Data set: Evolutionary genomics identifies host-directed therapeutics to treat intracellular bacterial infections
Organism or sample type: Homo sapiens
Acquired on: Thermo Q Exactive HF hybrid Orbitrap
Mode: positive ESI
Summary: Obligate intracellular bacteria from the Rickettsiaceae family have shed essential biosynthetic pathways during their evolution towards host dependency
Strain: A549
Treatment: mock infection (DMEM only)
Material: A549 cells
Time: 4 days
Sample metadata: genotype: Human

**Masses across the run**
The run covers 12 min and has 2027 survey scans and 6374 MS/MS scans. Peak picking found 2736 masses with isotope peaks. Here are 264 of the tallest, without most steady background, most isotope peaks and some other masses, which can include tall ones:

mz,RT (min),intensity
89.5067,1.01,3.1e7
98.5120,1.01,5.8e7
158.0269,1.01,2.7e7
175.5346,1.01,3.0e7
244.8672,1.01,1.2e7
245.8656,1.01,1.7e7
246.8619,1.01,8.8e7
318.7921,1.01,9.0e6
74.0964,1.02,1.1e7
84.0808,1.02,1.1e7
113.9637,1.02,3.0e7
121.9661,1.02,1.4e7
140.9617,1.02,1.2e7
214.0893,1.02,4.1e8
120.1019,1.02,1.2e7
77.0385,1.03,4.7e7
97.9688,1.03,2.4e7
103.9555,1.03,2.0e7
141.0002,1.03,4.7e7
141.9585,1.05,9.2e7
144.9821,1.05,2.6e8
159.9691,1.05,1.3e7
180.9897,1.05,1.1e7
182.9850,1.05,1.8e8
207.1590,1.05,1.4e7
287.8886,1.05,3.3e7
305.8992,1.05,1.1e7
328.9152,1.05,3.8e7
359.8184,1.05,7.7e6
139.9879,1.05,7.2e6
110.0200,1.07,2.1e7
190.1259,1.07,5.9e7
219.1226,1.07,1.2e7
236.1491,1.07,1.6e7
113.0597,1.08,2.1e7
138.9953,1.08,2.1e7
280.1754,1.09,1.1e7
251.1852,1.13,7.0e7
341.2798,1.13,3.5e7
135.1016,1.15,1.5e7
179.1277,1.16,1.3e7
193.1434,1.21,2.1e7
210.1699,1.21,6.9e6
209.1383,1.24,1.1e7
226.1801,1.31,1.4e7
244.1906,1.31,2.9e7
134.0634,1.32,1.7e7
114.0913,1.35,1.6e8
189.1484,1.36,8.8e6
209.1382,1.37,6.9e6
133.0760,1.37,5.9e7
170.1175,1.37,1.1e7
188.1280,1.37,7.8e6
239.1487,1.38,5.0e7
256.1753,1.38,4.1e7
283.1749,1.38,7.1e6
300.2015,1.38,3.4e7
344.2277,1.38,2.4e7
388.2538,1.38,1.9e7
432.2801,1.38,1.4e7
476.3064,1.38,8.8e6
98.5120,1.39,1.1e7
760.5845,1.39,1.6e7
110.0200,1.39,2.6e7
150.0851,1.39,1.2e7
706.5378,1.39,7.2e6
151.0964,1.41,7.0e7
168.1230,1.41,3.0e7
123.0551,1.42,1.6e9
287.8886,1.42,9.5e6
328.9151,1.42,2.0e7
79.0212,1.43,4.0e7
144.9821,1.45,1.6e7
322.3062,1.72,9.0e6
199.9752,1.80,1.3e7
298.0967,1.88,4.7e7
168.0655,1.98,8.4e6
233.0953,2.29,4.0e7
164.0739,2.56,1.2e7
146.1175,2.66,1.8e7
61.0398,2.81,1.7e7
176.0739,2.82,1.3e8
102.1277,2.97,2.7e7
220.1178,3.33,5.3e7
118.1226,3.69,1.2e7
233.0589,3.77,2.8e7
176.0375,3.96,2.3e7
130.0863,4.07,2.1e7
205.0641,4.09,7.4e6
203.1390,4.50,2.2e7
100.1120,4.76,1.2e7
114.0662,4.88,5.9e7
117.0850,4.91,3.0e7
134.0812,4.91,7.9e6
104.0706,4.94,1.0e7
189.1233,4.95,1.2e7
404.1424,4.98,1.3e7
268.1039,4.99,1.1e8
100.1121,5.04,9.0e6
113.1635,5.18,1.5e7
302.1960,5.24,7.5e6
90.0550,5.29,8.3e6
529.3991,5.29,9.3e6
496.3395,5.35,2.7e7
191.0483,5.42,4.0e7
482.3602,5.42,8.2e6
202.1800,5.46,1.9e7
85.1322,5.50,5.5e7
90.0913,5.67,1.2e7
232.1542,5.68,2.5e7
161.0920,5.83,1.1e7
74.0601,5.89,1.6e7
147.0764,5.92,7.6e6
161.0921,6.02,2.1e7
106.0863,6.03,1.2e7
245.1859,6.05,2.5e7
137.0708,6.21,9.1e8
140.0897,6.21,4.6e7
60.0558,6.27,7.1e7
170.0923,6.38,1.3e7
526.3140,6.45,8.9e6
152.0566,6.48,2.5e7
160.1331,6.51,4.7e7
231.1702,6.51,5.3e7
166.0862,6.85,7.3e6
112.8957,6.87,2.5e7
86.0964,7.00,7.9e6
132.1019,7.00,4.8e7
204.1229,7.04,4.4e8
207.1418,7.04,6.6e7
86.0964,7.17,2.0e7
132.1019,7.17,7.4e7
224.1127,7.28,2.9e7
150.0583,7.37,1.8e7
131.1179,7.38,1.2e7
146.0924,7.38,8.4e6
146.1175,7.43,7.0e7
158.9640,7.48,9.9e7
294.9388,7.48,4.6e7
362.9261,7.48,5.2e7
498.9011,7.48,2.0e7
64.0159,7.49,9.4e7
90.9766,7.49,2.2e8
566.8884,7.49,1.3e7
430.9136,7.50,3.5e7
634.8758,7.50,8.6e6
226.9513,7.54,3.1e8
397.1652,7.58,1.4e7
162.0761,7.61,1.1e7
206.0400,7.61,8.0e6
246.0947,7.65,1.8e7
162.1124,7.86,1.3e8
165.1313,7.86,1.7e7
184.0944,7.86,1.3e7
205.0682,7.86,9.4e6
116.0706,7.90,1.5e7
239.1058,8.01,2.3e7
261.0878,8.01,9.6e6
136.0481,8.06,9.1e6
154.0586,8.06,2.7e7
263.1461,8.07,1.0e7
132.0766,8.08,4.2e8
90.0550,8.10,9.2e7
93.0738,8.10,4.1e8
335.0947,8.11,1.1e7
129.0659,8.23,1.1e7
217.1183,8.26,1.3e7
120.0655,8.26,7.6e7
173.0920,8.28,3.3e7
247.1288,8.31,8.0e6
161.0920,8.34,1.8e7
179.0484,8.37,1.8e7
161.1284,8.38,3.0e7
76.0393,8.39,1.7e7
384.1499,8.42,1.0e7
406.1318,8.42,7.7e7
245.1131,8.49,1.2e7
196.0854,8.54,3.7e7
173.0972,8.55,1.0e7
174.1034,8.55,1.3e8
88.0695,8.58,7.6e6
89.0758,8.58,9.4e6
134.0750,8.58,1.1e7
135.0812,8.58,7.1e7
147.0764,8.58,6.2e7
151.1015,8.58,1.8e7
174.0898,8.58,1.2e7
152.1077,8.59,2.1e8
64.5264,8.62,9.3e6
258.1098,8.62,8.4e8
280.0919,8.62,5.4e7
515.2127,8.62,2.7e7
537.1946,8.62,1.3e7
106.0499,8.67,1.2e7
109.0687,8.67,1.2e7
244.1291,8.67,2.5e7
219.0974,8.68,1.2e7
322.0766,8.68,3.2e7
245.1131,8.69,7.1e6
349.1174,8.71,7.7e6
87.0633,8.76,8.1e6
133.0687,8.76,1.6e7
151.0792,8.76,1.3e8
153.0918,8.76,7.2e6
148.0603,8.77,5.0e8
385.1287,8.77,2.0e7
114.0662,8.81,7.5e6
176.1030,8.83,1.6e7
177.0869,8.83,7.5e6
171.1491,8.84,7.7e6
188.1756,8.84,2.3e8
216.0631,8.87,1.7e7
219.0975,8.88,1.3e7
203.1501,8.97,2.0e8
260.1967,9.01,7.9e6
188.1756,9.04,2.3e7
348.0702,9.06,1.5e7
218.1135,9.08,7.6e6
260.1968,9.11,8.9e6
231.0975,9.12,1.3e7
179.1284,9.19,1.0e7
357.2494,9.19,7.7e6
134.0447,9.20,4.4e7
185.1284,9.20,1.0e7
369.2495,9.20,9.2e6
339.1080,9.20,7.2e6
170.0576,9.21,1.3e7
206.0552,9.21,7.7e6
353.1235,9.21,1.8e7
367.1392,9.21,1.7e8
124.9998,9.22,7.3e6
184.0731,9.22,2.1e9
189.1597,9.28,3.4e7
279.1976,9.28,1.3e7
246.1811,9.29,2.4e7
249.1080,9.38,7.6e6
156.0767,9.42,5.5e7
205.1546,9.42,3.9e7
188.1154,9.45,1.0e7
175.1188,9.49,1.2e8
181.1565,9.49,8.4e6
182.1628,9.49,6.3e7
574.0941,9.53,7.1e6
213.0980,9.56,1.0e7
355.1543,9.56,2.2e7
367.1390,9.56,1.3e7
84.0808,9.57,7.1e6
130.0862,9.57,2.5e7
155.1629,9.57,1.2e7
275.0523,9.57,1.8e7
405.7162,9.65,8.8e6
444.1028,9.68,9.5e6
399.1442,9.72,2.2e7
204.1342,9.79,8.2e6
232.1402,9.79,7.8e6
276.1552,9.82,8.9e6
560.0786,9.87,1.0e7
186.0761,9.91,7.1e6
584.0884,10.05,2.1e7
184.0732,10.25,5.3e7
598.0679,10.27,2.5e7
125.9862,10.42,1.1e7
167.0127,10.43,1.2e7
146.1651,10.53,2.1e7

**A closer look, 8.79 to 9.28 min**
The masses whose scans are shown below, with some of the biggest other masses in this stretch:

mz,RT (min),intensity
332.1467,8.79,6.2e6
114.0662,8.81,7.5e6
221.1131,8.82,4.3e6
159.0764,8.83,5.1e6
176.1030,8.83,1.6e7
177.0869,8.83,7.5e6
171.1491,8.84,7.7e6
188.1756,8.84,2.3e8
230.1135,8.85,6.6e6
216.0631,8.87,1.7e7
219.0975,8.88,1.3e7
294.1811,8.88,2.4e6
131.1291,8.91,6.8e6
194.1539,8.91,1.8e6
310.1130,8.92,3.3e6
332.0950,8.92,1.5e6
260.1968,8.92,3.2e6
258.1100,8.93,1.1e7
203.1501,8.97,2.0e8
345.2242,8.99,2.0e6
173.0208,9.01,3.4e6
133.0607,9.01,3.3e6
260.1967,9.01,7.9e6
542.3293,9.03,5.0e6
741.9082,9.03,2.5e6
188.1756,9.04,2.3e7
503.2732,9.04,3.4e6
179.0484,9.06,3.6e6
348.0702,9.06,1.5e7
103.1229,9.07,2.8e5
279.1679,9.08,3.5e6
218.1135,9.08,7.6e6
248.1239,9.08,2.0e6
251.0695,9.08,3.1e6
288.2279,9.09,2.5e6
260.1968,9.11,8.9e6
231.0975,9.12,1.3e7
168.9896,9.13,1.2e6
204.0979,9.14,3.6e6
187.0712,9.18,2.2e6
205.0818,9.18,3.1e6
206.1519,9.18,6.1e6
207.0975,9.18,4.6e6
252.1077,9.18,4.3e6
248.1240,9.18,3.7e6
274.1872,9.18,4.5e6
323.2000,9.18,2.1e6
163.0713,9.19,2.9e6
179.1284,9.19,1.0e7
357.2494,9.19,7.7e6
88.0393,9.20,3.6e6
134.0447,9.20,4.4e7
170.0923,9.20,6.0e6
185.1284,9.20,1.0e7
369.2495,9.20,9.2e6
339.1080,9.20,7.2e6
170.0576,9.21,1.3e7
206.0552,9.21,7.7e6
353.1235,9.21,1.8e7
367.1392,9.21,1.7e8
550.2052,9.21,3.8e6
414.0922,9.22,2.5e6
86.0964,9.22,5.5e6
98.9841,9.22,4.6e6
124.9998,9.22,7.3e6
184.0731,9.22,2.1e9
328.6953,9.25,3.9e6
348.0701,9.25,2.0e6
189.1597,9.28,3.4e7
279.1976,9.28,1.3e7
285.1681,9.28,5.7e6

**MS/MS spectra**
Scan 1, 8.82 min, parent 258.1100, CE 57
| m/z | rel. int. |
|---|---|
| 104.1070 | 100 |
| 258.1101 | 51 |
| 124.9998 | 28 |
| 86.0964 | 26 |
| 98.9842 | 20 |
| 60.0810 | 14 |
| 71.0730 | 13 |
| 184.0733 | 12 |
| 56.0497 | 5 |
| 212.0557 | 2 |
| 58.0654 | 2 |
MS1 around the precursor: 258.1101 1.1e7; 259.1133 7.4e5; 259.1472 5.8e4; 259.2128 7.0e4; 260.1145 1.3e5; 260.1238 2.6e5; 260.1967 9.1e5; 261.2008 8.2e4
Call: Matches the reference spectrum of Glycero-3-phosphocholine. Formula C8H20NO6P, ion [M+H]+, structure C[N+](C)(C)CCOP(=O)([O-])OCC(O)CO. Belongs to Glycerophospholipids.
Peak formulas, by exact mass: 56.0497 C3H6N+ | 58.0654 C3H8N+ | 60.0810 C3H10N+ | 86.0964 C5H12N+ | 98.9842 H4O4P+ | 104.1070 C5H14NO+ | 124.9998 C2H6O4P+ | 184.0733 C5H15NO4P+ | 258.1101 C8H21NO6P+ precursor

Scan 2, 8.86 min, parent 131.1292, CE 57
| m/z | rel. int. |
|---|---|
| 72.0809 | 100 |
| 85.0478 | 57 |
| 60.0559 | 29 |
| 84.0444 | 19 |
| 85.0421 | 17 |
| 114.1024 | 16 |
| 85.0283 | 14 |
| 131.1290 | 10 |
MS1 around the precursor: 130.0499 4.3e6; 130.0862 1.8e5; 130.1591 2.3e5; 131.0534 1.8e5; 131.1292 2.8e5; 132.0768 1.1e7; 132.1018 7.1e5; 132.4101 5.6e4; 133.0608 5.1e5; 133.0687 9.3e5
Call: [M+H]+ of C5H14N4: Agmatine, N=C(N)NCCCCN. Estimated probability 0.90. Likely class: Organonitrogen compounds.
Possible structures for C5H14N4 [M+H]+ (probability): Agmatine, N=C(N)NCCCCN (0.90) | other (0.10)
Peak formulas, by exact mass: 72.0809 C4H10N+ | 114.1024 C5H12N3+ | 131.1290 C5H15N4+ precursor

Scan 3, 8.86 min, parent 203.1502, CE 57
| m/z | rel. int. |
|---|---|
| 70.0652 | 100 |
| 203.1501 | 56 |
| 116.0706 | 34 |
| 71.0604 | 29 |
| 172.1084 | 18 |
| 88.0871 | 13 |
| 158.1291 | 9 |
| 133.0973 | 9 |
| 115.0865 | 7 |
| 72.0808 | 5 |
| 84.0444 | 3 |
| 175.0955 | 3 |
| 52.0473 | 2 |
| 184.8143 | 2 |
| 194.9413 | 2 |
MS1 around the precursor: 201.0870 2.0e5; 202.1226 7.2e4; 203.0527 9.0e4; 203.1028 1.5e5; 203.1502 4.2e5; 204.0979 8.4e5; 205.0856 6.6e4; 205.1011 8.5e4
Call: [M+H]+, C8H18N4O2, CN=C(NC)NCCCC(N)C(=O)O, Symmetric dimethylarginine [level 2]. Compound class: Carboxylic acids and derivatives.
Peak formulas, by exact mass: 70.0652 C4H8N+ | 71.0604 C3H7N2+ | 72.0808 C4H10N+ | 88.0871 C3H10N3+ | 115.0865 C5H11N2O+ | 116.0706 C5H10NO2+ | 133.0973 C5H13N2O2+ | 158.1291 C7H16N3O+ | 172.1084 C7H14N3O2+ | 203.1501 C8H19N4O2+ precursor

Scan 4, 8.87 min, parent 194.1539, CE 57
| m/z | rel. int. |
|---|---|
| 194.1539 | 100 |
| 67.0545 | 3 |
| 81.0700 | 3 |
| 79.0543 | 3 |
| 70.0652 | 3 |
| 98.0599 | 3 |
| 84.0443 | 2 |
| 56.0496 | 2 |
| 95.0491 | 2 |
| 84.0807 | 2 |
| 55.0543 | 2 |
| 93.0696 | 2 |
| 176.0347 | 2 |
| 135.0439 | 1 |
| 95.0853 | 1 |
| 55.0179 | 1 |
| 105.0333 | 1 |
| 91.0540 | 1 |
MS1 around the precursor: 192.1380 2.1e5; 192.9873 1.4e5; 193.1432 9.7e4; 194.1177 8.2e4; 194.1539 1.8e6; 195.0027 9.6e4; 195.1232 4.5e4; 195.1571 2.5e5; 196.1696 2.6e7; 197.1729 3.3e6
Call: C12H20NO+; most likely C12H19NO as [M+H]+. No structure assigned. Estimated probability 0.83.
Possible structures for C12H19NO [M+H]+ (probability): 1-azatricyclo[7.3.1.05,13]tridecan-2-one, O=C1CCC2CCCC3CCCN1C32 (0.15) | 4-methyl-9-azatricyclo[7.3.0.03,5]dodecan-8-one, CC1C2CCC(=O)N3CCCC3CC12 (0.06) | C=CCC1CCCC(=O)N2CCCC12 (0.05) | other (0.74)
Peak formulas, by exact mass: 55.0179 C3H3O+ | 55.0543 C4H7+ | 56.0496 C3H6N+ | 67.0545 C5H7+ | 70.0652 C4H8N+ | 79.0543 C6H7+ | 81.0700 C6H9+ | 84.0443 C4H6NO+ | 84.0807 C5H10N+ | 91.0540 C7H7+ | 93.0696 C7H9+ | 95.0491 C6H7O+ | 95.0853 C7H11+ | 98.0599 C5H8NO+ | 105.0333 C7H5O+ | 194.1539 C12H20NO+ precursor

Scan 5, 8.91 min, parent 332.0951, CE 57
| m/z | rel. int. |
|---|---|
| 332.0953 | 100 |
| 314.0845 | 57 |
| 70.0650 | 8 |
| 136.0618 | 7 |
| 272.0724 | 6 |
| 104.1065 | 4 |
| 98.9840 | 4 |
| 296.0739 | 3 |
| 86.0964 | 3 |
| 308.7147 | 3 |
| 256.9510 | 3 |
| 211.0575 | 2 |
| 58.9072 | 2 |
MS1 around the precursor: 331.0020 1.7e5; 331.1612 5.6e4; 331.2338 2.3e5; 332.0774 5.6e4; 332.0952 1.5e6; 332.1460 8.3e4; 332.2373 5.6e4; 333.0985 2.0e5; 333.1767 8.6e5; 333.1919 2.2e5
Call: C11H19NNaO9+; most likely C11H19NO9 as [M+Na]+. No structure assigned. Estimated probability 0.98. Likely class: Organooxygen compounds.
Peak formulas, by exact mass: 70.0650 C4H8N+ | 86.0964 C5H12N+ | 104.1065 C5H14NO+ | 211.0575 C8H12NaO5+ | 314.0845 C11H17NNaO8+ | 332.0953 C11H19NNaO9+ precursor

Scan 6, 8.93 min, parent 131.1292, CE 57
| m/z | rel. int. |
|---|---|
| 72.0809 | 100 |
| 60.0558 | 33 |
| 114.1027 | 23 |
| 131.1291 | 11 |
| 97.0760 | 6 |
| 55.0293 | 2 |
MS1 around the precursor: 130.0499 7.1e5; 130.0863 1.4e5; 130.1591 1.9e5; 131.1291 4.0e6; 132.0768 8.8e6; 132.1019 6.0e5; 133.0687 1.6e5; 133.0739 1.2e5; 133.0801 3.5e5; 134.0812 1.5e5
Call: [M+H]+ of C5H14N4: Agmatine, N=C(N)NCCCCN. Estimated probability 0.95. Likely class: Organonitrogen compounds.
Possible structures for C5H14N4 [M+H]+ (probability): Agmatine, N=C(N)NCCCCN (0.95) | other (0.05)
Peak formulas, by exact mass: 72.0809 C4H10N+ | 114.1027 C5H12N3+ | 131.1291 C5H15N4+ precursor

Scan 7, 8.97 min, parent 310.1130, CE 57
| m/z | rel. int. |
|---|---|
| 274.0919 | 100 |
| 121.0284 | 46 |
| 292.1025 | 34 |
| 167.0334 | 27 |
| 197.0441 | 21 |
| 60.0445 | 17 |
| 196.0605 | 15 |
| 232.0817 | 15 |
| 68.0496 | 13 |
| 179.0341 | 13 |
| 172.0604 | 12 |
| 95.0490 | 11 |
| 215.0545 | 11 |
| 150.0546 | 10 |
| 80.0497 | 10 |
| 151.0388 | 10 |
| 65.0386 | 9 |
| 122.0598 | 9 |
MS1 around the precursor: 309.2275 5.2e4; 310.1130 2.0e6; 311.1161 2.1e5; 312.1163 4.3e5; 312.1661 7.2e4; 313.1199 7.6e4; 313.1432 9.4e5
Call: Appears at about the same time as scan 5, and together they fit one molecule, C11H19NO9, as [M+Na]+ there and [M+H]+ here. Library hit: N-acetylneuraminate; C11H19NO9; [M+H]+; CC(=O)NC1C(O)CC(O)(C(=O)O)OC1C(O)C(O)CO. The spectrum does not separate it from Aceneuramic acid (CC(=O)NC(C(O)CC(=O)C(=O)O)C(O)C(O)C(O)CO). Belongs to Organic oxygen compounds / Organooxygen compounds.
Peak formulas, by exact mass: 60.0445 C2H6NO+ | 65.0386 C5H5+ | 68.0496 C4H6N+ | 80.0497 C5H6N+ | 95.0490 C6H7O+ | 121.0284 C7H5O2+ | 122.0598 C7H8NO+ | 150.0546 C8H8NO2+ | 151.0388 C8H7O3+ | 167.0334 C8H7O4+ | 172.0604 C7H10NO4+ | 179.0341 C9H7O4+ | 196.0605 C9H10NO4+ | 197.0441 C9H9O5+ | 215.0545 C9H11O6+ | 232.0817 C9H14NO6+ | 274.0919 C11H16NO7+ | 292.1025 C11H18NO8+

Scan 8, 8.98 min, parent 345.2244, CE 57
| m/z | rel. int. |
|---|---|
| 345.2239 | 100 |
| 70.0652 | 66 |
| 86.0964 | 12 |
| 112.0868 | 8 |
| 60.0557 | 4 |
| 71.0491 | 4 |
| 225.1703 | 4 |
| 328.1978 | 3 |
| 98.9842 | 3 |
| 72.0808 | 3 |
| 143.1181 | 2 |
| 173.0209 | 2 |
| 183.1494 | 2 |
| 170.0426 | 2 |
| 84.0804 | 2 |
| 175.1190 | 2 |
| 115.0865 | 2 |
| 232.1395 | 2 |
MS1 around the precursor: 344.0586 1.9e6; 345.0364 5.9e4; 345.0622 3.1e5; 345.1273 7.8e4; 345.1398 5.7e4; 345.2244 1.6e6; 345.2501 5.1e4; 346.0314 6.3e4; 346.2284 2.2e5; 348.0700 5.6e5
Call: C14H29N6O4+; most likely C14H28N6O4 as [M+H]+. No structure assigned. Estimated probability 0.94.
Peak formulas, by exact mass: 70.0652 C4H8N+ | 71.0491 C4H7O+ | 72.0808 C4H10N+ | 86.0964 C5H12N+ | 112.0868 C5H10N3+ | 225.1703 C11H21N4O+ | 328.1978 C14H26N5O4+ | 345.2239 C14H29N6O4+ precursor

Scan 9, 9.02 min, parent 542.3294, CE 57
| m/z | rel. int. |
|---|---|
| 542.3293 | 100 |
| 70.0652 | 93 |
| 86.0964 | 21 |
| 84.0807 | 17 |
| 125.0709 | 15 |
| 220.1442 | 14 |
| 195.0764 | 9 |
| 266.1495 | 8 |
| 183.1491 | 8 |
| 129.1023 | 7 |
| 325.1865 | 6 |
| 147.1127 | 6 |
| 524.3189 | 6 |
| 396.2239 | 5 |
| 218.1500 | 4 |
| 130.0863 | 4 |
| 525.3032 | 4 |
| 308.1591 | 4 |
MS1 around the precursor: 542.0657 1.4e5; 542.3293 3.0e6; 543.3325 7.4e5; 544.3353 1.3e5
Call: C24H44N7O7+; most likely C24H43N7O7 as [M+H]+. No structure assigned. Estimated probability 0.96. Likely class: Polypeptides.
Possible structures for C24H43N7O7 [M+H]+ (probability): CC(C)CC(NC(=O)C1CCCN1C(=O)C(N)CC(N)=O)C(=O)NC(C)C(=O)NC(CCCCN)C(=O)O (in silico) (0.15) | other (0.85)
Peak formulas, by exact mass: 70.0652 C4H8N+ | 84.0807 C5H10N+ | 86.0964 C5H12N+ | 125.0709 C6H9N2O+ | 129.1023 C6H13N2O+ | 130.0863 C6H12NO2+ | 147.1127 C6H15N2O2+ | 183.1491 C10H19N2O+ | 195.0764 C9H11N2O3+ | 218.1500 C9H20N3O3+ | 220.1442 C12H18N3O+ | 266.1495 C13H20N3O3+ | 325.1865 C15H25N4O4+ | 396.2239 C18H30N5O5+ | 524.3189 C24H42N7O6+ | 525.3032 C24H41N6O7+ | 542.3293 C24H44N7O7+ precursor

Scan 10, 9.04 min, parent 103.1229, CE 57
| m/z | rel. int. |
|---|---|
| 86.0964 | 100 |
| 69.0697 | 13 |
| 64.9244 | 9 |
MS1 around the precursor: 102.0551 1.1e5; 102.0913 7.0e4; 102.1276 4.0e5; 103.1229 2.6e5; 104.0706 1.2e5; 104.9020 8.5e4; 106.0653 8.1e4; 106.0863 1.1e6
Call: C5H15N2+; most likely C5H14N2 as [M+H]+. No structure assigned. Estimated probability 0.95. Likely class: Organonitrogen compounds.
Possible structures for C5H14N2 [M+H]+ (probability): Cadaverine, NCCCCCN (0.32) | N'-methyl-N'-propan-2-ylmethanediamine, CC(C)N(C)CN (0.12) | 3-methylbutane-1,1-diamine, CC(C)CC(N)N (0.09) | Dimethylaminopropylamine, CN(C)CCCN (0.06) | other (0.41)
Peak formulas, by exact mass: 86.0964 C5H12N+

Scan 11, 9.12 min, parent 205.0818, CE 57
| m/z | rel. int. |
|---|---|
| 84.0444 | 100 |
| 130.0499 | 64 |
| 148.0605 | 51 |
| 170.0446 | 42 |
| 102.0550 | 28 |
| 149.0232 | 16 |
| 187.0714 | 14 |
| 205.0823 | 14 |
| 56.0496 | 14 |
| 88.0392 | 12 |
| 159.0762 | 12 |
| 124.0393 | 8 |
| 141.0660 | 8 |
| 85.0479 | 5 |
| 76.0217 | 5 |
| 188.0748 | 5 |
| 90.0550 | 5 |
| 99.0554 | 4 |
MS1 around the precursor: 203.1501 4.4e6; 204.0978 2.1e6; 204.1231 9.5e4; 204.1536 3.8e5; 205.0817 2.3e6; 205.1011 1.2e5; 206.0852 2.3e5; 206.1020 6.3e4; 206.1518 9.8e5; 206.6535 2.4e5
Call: Likely glycyl-glutamate, NCC(=O)NC(CCC(=O)O)C(=O)O or a close isomer (C7H12N2O5, [M+H]+). Estimated probability 0.73. Likely class: Carboxylic acids and derivatives.
Peak formulas, by exact mass: 56.0496 C3H6N+ | 84.0444 C4H6NO+ | 88.0392 C3H6NO2+ | 90.0550 C3H8NO2+ | 99.0554 C4H7N2O+ | 102.0550 C4H8NO2+ | 124.0393 C6H6NO2+ | 130.0499 C5H8NO3+ | 141.0660 C6H9N2O2+ | 148.0605 C5H10NO4+ | 159.0762 C6H11N2O3+ | 170.0446 C7H8NO4+ | 187.0714 C7H11N2O4+ | 205.0823 C7H13N2O5+ precursor

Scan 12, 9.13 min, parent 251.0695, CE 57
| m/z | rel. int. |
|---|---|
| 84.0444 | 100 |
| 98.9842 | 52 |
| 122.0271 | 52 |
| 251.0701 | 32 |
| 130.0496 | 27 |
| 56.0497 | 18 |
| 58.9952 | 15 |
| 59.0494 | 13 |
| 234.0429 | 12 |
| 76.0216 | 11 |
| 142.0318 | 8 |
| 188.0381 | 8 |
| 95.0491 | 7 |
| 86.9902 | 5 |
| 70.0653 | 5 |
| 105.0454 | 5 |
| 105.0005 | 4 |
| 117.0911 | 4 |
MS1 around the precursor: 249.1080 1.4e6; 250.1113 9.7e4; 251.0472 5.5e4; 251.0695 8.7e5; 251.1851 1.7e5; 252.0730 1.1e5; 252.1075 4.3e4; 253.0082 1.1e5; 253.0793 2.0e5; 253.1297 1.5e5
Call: Likely gamma-Glutamylcysteine, NC(CCC(=O)NC(CS)C(=O)O)C(=O)O (C8H14N2O5S, [M+H]+). Estimated probability 0.78. Likely class: Carboxylic acids and derivatives.
Possible structures for C8H14N2O5S [M+H]+ (probability): gamma-Glutamylcysteine, NC(CCC(=O)NC(CS)C(=O)O)C(=O)O (0.78) | other (0.22)
Peak formulas, by exact mass: 56.0497 C3H6N+ | 58.9952 C2H3S+ | 59.0494 C3H7O+ | 70.0653 C4H8N+ | 76.0216 C2H6NS+ | 84.0444 C4H6NO+ | 86.9902 C3H3OS+ | 95.0491 C6H7O+ | 105.0005 C3H5O2S+ | 105.0454 C6H5N2+ | 122.0271 C3H8NO2S+ | 130.0496 C5H8NO3+ | 142.0318 C6H8NOS+ | 188.0381 C7H10NO3S+ | 234.0429 C8H12NO5S+ | 251.0701 C8H15N2O5S+ precursor

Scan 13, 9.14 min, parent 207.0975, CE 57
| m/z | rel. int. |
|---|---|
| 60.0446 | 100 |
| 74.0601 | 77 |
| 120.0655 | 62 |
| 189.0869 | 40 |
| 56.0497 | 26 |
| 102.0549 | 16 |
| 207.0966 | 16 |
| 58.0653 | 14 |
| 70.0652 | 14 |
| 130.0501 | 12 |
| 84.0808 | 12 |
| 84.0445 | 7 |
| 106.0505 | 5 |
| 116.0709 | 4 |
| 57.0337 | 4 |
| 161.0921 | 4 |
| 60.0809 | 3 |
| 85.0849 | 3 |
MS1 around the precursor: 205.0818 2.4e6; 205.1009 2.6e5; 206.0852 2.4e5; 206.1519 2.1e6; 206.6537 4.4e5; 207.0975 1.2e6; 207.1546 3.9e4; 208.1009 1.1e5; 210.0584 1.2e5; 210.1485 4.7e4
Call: Likely Serinylthreonine, CC(O)C(NC(=O)C(N)CO)C(=O)O or a close isomer (C7H14N2O5, [M+H]+). Estimated probability 0.71. Likely class: Carboxylic acids and derivatives.
Peak formulas, by exact mass: 56.0497 C3H6N+ | 58.0653 C3H8N+ | 60.0446 C2H6NO+ | 70.0652 C4H8N+ | 74.0601 C3H8NO+ | 84.0445 C4H6NO+ | 84.0808 C5H10N+ | 102.0549 C4H8NO2+ | 106.0505 C3H8NO3+ | 116.0709 C5H10NO2+ | 120.0655 C4H10NO3+ | 130.0501 C5H8NO3+ | 189.0869 C7H13N2O4+ | 207.0966 C7H15N2O5+ precursor

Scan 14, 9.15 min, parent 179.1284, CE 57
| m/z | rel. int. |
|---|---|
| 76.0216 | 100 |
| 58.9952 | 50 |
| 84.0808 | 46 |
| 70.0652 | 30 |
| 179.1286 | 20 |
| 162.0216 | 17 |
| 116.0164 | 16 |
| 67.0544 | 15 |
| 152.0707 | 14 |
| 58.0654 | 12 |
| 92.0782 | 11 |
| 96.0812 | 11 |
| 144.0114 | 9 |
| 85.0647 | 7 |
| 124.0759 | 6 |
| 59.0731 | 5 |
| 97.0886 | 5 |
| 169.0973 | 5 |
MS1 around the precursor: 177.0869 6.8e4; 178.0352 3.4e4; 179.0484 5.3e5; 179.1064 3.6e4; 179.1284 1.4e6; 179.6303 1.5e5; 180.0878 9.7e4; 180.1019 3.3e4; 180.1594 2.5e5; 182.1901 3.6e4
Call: Reads as multiply charged ion. Another ion of the same compound would help confirm this. Estimated probability 0.90.

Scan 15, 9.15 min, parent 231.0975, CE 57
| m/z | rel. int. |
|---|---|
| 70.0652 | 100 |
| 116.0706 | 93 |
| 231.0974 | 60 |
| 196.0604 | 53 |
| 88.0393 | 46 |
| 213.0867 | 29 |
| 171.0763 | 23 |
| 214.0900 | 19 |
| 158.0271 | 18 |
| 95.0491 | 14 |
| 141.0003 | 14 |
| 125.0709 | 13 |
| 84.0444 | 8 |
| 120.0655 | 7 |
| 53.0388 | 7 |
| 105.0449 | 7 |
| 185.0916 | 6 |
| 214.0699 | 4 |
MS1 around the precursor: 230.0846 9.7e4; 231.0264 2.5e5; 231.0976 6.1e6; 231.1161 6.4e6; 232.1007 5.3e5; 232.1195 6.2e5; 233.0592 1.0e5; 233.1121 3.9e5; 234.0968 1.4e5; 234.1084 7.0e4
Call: [M+H]+ of C9H14N2O5; a weak lead is Aspartyl-proline, NC(CC(=O)O)C(=O)N1CCCC1C(=O)O or something close to it. Estimated probability 0.68. Likely class: Carboxylic acids and derivatives. The spectrum may be mixed.
Peak formulas, by exact mass: 53.0388 C4H5+ | 70.0652 C4H8N+ | 84.0444 C4H6NO+ | 88.0393 C3H6NO2+ | 95.0491 C6H7O+ | 105.0449 C6H5N2+ | 116.0706 C5H10NO2+ | 120.0655 C4H10NO3+ | 125.0709 C6H9N2O+ | 171.0763 C7H11N2O3+ | 185.0916 C8H13N2O3+ | 196.0604 C9H10NO4+ | 213.0867 C9H13N2O4+ | 231.0974 C9H15N2O5+ precursor

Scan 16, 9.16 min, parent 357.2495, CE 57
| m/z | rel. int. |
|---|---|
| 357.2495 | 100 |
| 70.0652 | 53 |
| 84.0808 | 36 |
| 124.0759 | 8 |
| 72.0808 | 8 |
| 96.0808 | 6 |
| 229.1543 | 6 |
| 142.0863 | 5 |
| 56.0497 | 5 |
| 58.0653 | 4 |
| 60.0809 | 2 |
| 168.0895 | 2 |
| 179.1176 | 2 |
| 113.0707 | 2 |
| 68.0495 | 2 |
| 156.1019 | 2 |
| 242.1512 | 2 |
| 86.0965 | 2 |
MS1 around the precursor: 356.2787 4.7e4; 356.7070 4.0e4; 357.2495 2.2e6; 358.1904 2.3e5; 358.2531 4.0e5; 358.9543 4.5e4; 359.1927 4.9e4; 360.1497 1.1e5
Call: Best ion formula, uncertain: C17H33N4O4+. A better scan would help confirm this. Estimated probability 0.80.
Peak formulas, by exact mass: 56.0497 C3H6N+ | 58.0653 C3H8N+ | 60.0809 C3H10N+ | 70.0652 C4H8N+ | 72.0808 C4H10N+ | 84.0808 C5H10N+ | 96.0808 C6H10N+ | 124.0759 C7H10NO+ | 142.0863 C7H12NO2+ | 179.1176 C10H15N2O+ | 229.1543 C11H21N2O3+ | 357.2495 C17H33N4O4+ precursor

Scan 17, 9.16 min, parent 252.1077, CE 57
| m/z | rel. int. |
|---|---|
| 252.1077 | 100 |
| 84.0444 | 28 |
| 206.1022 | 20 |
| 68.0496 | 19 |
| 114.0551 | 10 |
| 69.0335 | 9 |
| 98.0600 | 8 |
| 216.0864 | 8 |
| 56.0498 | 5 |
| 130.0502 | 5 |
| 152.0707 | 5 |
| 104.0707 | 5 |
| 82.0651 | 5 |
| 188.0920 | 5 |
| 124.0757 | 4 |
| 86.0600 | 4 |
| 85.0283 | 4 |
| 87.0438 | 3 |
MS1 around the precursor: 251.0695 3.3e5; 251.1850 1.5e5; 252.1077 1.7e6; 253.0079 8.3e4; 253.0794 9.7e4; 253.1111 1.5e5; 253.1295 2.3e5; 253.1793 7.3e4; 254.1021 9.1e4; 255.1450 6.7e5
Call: Tentatively O=C(O)CCC(NCC(O)C(O)CO)C(=O)O (C9H17NO7, [M+H]+). Estimated probability 0.60. Likely class: Carboxylic acids and derivatives.
Possible structures for C9H17NO7 [M+H]+ (probability): O=C(O)CCC(NCC(O)C(O)CO)C(=O)O (0.60) | other (0.40)
Peak formulas, by exact mass: 56.0498 C3H6N+ | 68.0496 C4H6N+ | 69.0335 C4H5O+ | 82.0651 C5H8N+ | 84.0444 C4H6NO+ | 85.0283 C4H5O2+ | 86.0600 C4H8NO+ | 87.0438 C4H7O2+ | 98.0600 C5H8NO+ | 104.0707 C4H10NO2+ | 114.0551 C5H8NO2+ | 124.0757 C7H10NO+ | 130.0502 C5H8NO3+ | 152.0707 C8H10NO2+ | 188.0920 C8H14NO4+ | 206.1022 C8H16NO5+ | 216.0864 C9H14NO5+ | 252.1077 C9H18NO7+ precursor

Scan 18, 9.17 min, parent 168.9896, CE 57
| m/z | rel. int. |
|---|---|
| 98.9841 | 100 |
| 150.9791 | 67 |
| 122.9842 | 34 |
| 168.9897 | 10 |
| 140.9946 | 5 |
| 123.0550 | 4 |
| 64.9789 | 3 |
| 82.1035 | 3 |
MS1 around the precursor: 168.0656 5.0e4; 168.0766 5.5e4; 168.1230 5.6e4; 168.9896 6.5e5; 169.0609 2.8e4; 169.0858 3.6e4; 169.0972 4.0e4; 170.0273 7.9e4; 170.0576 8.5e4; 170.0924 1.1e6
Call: C3H6O6P+; most likely C3H5O6P as [M+H]+. No structure assigned. Estimated probability 0.98.
Peak formulas, by exact mass: 98.9841 H4O4P+ | 122.9842 C2H4O4P+ | 140.9946 C2H6O5P+ | 150.9791 C3H4O5P+ | 168.9897 C3H6O6P+ precursor

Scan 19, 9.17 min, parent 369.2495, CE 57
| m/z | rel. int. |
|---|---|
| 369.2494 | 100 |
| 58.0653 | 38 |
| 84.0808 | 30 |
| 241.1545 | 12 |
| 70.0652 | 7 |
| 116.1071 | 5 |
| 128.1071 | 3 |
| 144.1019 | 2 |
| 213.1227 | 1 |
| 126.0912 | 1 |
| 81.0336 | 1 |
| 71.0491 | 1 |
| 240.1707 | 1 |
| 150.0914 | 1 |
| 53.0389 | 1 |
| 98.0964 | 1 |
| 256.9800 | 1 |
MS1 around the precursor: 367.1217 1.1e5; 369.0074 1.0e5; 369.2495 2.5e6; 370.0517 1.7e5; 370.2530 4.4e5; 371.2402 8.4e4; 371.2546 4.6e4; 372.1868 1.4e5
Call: Best ion formula, uncertain: C18H33N4O4+. Estimated probability 0.77.
Peak formulas, by exact mass: 58.0653 C3H8N+ | 70.0652 C4H8N+ | 84.0808 C5H10N+ | 116.1071 C6H14NO+ | 128.1071 C7H14NO+ | 144.1019 C7H14NO2+ | 241.1545 C12H21N2O3+ | 369.2494 C18H33N4O4+ precursor

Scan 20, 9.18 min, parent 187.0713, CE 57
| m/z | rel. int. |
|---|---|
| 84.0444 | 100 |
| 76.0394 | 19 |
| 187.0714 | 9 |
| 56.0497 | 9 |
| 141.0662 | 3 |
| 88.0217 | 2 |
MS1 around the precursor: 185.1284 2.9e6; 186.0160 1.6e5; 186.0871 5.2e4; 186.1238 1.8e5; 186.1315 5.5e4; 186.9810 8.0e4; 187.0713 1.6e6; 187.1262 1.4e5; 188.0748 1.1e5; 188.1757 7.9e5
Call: Elutes with scan 11, and the two masses fit one molecule, C7H12N2O5, as [M+H]+ there and [M+H-H2O]+ here. That would make the ion C7H11N2O4+.
Peak formulas, by exact mass: 56.0497 C3H6N+ | 76.0394 C2H6NO2+ | 84.0444 C4H6NO+ | 187.0714 C7H11N2O4+ precursor

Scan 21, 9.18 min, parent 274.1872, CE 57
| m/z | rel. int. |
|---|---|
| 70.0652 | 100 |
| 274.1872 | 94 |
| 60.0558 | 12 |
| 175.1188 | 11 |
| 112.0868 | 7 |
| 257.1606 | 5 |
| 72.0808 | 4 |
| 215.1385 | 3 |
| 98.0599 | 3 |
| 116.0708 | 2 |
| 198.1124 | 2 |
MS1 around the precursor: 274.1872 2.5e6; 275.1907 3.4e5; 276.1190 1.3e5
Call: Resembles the [M+H]+ spectrum of 2-(2-amino-5-carbamimidamidopentanamido)-3-methylpentanoic acid (CCC(C)C(NC(=O)C(N)CCCN=C(N)N)C(=O)O, m/z 288.2030); the precursor differs by -CH2. Ion C11H24N5O3+, neutral C11H23N5O3. Suggests one CH2 fewer (demethylated form or lower homolog). The formula is firmer than the structure.
Peak formulas, by exact mass: 70.0652 C4H8N+ | 72.0808 C4H10N+ | 98.0599 C5H8NO+ | 112.0868 C5H10N3+ | 116.0708 C5H10NO2+ | 175.1188 C6H15N4O2+ | 215.1385 C10H19N2O3+ | 257.1606 C11H21N4O3+ | 274.1872 C11H24N5O3+ precursor

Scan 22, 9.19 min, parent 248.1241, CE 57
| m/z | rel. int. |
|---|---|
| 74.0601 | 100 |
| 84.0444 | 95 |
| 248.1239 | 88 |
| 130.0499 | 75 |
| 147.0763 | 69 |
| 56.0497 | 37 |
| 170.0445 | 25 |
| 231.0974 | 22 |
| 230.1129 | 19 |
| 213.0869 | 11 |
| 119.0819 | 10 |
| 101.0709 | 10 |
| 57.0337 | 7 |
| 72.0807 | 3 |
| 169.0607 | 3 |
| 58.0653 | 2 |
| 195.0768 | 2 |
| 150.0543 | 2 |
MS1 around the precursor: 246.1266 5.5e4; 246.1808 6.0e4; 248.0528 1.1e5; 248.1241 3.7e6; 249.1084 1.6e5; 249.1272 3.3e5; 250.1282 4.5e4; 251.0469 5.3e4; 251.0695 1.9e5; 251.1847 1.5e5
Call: [M+H]+ of C9H17N3O5; a weak lead is H-thr-gln-oh, CC(O)C(N)C(=O)NC(CCC(N)=O)C(=O)O or something close to it. Estimated probability 0.57. Likely class: Carboxylic acids and derivatives.
Peak formulas, by exact mass: 56.0497 C3H6N+ | 57.0337 C3H5O+ | 74.0601 C3H8NO+ | 84.0444 C4H6NO+ | 101.0709 C4H9N2O+ | 119.0819 C4H11N2O2+ | 130.0499 C5H8NO3+ | 147.0763 C5H11N2O3+ | 170.0445 C7H8NO4+ | 213.0869 C9H13N2O4+ | 230.1129 C9H16N3O4+ | 231.0974 C9H15N2O5+ | 248.1239 C9H18N3O5+ precursor

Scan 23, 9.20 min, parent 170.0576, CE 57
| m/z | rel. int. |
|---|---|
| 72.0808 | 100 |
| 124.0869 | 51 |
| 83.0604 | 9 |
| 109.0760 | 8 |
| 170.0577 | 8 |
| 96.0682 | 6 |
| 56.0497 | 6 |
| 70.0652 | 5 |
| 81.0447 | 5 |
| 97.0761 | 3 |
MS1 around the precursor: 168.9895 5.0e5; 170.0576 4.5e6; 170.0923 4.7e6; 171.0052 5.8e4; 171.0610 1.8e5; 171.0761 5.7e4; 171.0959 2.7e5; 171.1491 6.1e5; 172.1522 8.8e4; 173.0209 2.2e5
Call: Likely Demanyl phosphate, CN(C)CCOP(=O)(O)O (C4H12NO4P, [M+H]+). Estimated probability 0.79. Likely class: Organic phosphoric acids and derivatives. The spectrum may be mixed.
Possible structures for C4H12NO4P [M+H]+ (probability): Demanyl phosphate, CN(C)CCOP(=O)(O)O (0.79) | other (0.21)
Peak formulas, by exact mass: 56.0497 C3H6N+ | 70.0652 C4H8N+ | 72.0808 C4H10N+ | 170.0577 C4H13NO4P+ precursor

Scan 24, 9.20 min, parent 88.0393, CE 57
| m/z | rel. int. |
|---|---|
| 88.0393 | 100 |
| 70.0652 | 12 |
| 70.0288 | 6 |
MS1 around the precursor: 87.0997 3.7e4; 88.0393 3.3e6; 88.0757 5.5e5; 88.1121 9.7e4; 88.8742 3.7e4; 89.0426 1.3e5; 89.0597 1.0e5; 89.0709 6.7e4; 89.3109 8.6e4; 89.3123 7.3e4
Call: Comes out with scan 11, whose fragments include this mass, so it may be a piece formed before the scan. From this scan alone: Composition C3H6NO2+; not identified further. A better scan would help confirm this.

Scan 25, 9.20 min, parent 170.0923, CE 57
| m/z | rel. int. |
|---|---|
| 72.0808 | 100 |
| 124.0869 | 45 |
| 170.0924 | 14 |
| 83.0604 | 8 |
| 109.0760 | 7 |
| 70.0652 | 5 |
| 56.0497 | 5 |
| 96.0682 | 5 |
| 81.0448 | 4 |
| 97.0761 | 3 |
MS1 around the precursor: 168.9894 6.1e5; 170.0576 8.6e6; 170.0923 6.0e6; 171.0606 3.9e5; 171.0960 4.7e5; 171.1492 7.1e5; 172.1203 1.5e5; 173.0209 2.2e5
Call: C7H12N3O2+; most likely C7H11N3O2 as [M+H]+. No structure assigned. Estimated probability 0.88. The spectrum may be mixed.
Possible structures for C7H11N3O2 [M+H]+ (probability): 1-Methyl-L-histidine, Cn1cnc(CC(N)C(=O)O)c1 (0.22) | other (0.78)
Peak formulas, by exact mass: 56.0497 C3H6N+ | 70.0652 C4H8N+ | 72.0808 C4H10N+ | 81.0448 C4H5N2+ | 83.0604 C4H7N2+ | 109.0760 C6H9N2+ | 124.0869 C6H10N3+ | 170.0924 C7H12N3O2+ precursor

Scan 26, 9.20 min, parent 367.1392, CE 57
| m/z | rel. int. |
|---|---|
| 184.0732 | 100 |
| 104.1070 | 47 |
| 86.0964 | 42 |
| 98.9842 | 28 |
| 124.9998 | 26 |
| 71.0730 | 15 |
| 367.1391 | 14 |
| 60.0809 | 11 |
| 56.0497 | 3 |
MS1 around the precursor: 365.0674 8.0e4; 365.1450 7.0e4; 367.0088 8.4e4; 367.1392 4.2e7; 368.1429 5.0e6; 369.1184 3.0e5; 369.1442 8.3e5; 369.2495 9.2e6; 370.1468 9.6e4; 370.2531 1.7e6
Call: Best ion formula, uncertain: C10H29N2O8P2+. Estimated probability 0.64.
Peak formulas, by exact mass: 60.0809 C3H10N+ | 86.0964 C5H12N+ | 98.9842 H4O4P+ | 104.1070 C5H14NO+ | 124.9998 C2H6O4P+ | 184.0732 C5H15NO4P+ | 367.1391 C10H29N2O8P2+ precursor

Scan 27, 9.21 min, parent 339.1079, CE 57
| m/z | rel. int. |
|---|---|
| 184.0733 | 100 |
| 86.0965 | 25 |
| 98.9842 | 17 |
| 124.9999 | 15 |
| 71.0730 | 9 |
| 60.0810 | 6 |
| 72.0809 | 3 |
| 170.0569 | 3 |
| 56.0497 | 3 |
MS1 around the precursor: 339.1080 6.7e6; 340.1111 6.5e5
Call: Likely Demanyl phosphate, CN(C)CCOP(=O)(O)O (C4H12NO4P, [2M+H]+). Estimated probability 0.76. Likely class: Organic phosphoric acids and derivatives. Another ion of the same compound would help confirm this.
Peak formulas, by exact mass: 60.0810 C3H10N+ | 86.0965 C5H12N+ | 98.9842 H4O4P+ | 124.9999 C2H6O4P+ | 184.0733 C5H15NO4P+

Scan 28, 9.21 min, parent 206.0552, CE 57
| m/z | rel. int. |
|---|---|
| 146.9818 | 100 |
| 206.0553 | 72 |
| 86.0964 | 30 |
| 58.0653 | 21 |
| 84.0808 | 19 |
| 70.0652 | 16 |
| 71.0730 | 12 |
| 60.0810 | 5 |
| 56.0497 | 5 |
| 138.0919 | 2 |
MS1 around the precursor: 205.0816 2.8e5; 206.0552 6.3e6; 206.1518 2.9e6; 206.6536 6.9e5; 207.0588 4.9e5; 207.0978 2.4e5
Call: Likely Phosphocholine, C[N+](C)(C)CCOP(=O)([O-])O (C5H14NO4P, [M+Na]+). Estimated probability 0.71.
Possible structures for C5H14NO4P [M+Na]+ (probability): Phosphocholine, C[N+](C)(C)CCOP(=O)([O-])O (0.71) | other (0.29)
Peak formulas, by exact mass: 56.0497 C3H6N+ | 58.0653 C3H8N+ dimethyliminium | 60.0810 C3H10N+ protonated trimethylamine | 70.0652 C4H8N+ | 84.0808 C5H10N+ | 86.0964 C5H12N+ | 146.9818 C2H5NaO4P+ | 206.0553 C5H14NNaO4P+ precursor

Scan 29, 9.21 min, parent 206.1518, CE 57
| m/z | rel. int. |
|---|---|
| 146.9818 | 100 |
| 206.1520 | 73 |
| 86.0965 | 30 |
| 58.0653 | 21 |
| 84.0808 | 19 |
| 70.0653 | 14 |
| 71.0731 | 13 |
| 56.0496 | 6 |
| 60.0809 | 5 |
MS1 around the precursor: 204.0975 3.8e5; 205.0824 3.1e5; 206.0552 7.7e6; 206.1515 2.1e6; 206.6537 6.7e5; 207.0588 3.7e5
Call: Reads as multiply charged ion. Another ion of the same compound would help confirm this. Estimated probability 0.90. The spectrum may be mixed.

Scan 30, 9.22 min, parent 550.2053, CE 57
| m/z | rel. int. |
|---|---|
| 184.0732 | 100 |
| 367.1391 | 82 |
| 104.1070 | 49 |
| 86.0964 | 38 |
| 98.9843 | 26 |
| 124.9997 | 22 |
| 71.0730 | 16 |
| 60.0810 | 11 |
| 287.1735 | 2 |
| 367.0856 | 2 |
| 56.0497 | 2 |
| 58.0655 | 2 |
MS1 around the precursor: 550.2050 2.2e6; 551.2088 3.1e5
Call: Ranked ion formulas (unconfirmed): C23H37NO12P+, score 0.52. Assuming C23H37NO12P+: assigned ions: 367.1391 C18H23O8+, 184.0732 C5H15NO4P+, 124.9997 C2H6O4P+, 104.1070 C5H14NO+, 98.9843 H4O4P+, 86.0964 C5H12N+, 60.0810 C3H10N+.

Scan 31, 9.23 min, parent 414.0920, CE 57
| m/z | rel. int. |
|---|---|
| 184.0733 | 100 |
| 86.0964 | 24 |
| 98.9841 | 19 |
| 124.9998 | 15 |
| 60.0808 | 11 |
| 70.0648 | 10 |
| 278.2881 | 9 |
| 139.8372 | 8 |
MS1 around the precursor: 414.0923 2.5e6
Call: Ranked ion formulas (unconfirmed): C15H22NNaO9P+, score 0.36. Fragments with one fitting formula: 86.0964 C5H12N+, 70.0648 C4H8N+, 60.0808 C3H10N+.

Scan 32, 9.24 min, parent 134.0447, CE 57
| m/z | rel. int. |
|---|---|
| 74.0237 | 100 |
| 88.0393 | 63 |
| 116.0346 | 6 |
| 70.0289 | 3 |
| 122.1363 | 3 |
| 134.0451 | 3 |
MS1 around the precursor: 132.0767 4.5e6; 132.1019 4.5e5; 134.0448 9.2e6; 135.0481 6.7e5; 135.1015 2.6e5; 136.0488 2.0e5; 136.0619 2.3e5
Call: Composition C4H8NO4+; not identified further. Estimated probability 1.00. Likely class: Carboxylic acids and derivatives.
Peak formulas, by exact mass: 74.0237 C2H4NO2+ | 88.0393 C3H6NO2+ | 116.0346 C4H6NO3+ | 134.0451 C4H8NO4+ precursor

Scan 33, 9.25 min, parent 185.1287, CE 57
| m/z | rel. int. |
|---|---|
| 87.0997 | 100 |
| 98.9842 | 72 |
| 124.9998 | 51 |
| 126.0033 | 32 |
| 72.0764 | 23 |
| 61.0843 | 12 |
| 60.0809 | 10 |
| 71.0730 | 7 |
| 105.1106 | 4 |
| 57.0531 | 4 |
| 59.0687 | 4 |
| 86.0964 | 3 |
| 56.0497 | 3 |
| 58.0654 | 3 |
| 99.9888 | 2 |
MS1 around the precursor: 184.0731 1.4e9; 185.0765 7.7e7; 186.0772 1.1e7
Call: Reads as multiply charged ion. Another ion of the same compound would help confirm this. Estimated probability 0.90. The spectrum may be mixed.

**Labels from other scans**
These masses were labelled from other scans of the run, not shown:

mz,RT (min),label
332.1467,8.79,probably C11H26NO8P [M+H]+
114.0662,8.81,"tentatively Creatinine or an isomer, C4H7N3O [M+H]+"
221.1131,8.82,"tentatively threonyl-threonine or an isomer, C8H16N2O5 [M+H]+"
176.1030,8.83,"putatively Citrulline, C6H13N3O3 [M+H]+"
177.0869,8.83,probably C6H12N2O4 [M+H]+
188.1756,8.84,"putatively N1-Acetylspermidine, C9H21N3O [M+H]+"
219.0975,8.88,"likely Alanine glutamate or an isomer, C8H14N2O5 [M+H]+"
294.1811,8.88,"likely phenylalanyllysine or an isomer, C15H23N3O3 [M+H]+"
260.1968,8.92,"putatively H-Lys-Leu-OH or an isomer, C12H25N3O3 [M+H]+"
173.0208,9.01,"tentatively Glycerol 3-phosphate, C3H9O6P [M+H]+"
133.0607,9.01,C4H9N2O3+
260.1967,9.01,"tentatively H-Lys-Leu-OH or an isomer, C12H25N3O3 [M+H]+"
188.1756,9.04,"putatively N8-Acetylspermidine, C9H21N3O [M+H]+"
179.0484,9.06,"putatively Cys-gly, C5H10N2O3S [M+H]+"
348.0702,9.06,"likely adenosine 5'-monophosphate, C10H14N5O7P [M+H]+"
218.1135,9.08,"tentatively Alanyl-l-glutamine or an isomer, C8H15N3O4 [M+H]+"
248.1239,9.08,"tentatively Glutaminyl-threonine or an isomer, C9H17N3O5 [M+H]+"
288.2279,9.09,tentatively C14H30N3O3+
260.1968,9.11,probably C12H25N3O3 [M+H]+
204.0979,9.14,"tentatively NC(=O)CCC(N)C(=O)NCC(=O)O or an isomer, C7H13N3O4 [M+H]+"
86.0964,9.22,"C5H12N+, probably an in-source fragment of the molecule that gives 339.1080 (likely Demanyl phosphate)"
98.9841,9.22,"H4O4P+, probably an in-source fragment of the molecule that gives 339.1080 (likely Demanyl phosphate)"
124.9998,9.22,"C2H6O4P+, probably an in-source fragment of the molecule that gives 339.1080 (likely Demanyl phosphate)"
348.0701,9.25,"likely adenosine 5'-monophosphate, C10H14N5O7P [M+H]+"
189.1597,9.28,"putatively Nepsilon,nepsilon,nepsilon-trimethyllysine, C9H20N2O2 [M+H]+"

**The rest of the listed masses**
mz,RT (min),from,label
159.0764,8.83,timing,probably [M+H-NH3]+ of the molecule that gives 176.1030 (putatively Citrulline)
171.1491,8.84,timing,probably [M+H-NH3]+ of the molecule that gives 188.1756 (putatively N1-Acetylspermidine)
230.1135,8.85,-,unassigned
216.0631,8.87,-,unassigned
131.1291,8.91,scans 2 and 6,"Agmatine, C5H14N4 [M+H]+"
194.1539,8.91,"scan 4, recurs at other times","probably C12H19NO [M+H]+ (perhaps background, or a peak's tail)"
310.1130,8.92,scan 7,"putatively N-acetylneuraminate or an isomer, C11H19NO9 [M+H]+"
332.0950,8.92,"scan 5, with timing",probably [M+Na]+ of the molecule that gives 310.1130 (putatively N-acetylneuraminate or an isomer)
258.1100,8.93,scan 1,"putatively Glycero-3-phosphocholine, C8H20NO6P [M+H]+"
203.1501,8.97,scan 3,"putatively Symmetric dimethylarginine, C8H18N4O2 [M+H]+"
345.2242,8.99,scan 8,probably C14H28N6O4 [M+H]+
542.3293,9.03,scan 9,probably C24H43N7O7 [M+H]+
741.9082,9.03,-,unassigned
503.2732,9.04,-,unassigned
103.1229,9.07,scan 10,probably C5H14N2 [M+H]+
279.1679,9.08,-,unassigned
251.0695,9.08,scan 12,"likely gamma-Glutamylcysteine, C8H14N2O5S [M+H]+"
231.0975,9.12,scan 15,"tentatively Aspartyl-proline or an isomer, C9H14N2O5 [M+H]+ (the spectrum may be mixed)"
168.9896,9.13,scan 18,probably C3H5O6P [M+H]+
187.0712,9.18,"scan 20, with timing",probably [M+H-H2O]+ of the molecule that gives 205.0818 (likely glycyl-glutamate or an isomer)
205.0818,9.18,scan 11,"likely glycyl-glutamate or an isomer, C7H12N2O5 [M+H]+"
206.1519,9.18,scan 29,probably a multiply charged ion
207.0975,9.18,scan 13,"likely Serinylthreonine or an isomer, C7H14N2O5 [M+H]+"
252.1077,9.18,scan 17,"tentatively O=C(O)CCC(NCC(O)C(O)CO)C(=O)O, C9H17NO7 [M+H]+"
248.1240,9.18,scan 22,"tentatively H-thr-gln-oh or an isomer, C9H17N3O5 [M+H]+"
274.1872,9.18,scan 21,probably C11H23N5O3 [M+H]+
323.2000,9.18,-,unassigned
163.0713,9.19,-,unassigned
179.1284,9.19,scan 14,probably a multiply charged ion
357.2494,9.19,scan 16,tentatively C17H33N4O4+
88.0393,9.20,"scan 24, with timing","C3H6NO2+, probably an in-source fragment of the molecule that gives 205.0818 (likely glycyl-glutamate or an isomer)"
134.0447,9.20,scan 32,C4H8NO4+
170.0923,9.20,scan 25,probably C7H11N3O2 [M+H]+ (the spectrum may be mixed)
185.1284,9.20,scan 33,probably a multiply charged ion
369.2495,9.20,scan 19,tentatively C18H33N4O4+
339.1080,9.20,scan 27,"likely Demanyl phosphate, C4H12NO4P [2M+H]+"
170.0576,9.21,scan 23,"likely Demanyl phosphate, C4H12NO4P [M+H]+ (the spectrum may be mixed)"
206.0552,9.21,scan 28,"likely Phosphocholine, C5H14NO4P [M+Na]+"
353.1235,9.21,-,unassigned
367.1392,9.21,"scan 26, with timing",probably [2M+H]+ of the molecule that gives 206.0552 (likely Phosphocholine)
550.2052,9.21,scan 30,unassigned
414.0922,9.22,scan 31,unassigned
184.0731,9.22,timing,probably [M+H]+ of the molecule that gives 206.0552 (likely Phosphocholine)
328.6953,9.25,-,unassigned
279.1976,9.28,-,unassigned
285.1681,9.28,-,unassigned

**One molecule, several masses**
- At 8.83 min, 2 masses probably come from one molecule, putatively Citrulline (C6H13N3O3): 176.1030 [M+H]+ and 159.0764 [M+H-NH3]+.
- At 8.84 min, 2 masses probably come from one molecule, putatively N1-Acetylspermidine (C9H21N3O): 188.1756 [M+H]+ and 171.1491 [M+H-NH3]+.
- At 8.92 min, 2 masses probably come from one molecule, putatively N-acetylneuraminate or an isomer (C11H19NO9): 310.1130 [M+H]+ and 332.0950 [M+Na]+.
- At 9.18 min, 3 masses probably come from one molecule, likely glycyl-glutamate or an isomer (C7H12N2O5): 205.0818 [M+H]+, 187.0712 [M+H-H2O]+ and 88.0393 fragment.
- At 9.20 min, 4 masses probably come from one molecule, likely Demanyl phosphate (C4H12NO4P): 339.1080 [2M+H]+, 86.0964 fragment, 98.9841 fragment and 124.9998 fragment.
- At 9.21 min, 3 masses probably come from one molecule, likely Phosphocholine (C5H14NO4P): 206.0552 [M+Na]+, 184.0731 [M+H]+ and 367.1392 [2M+H]+.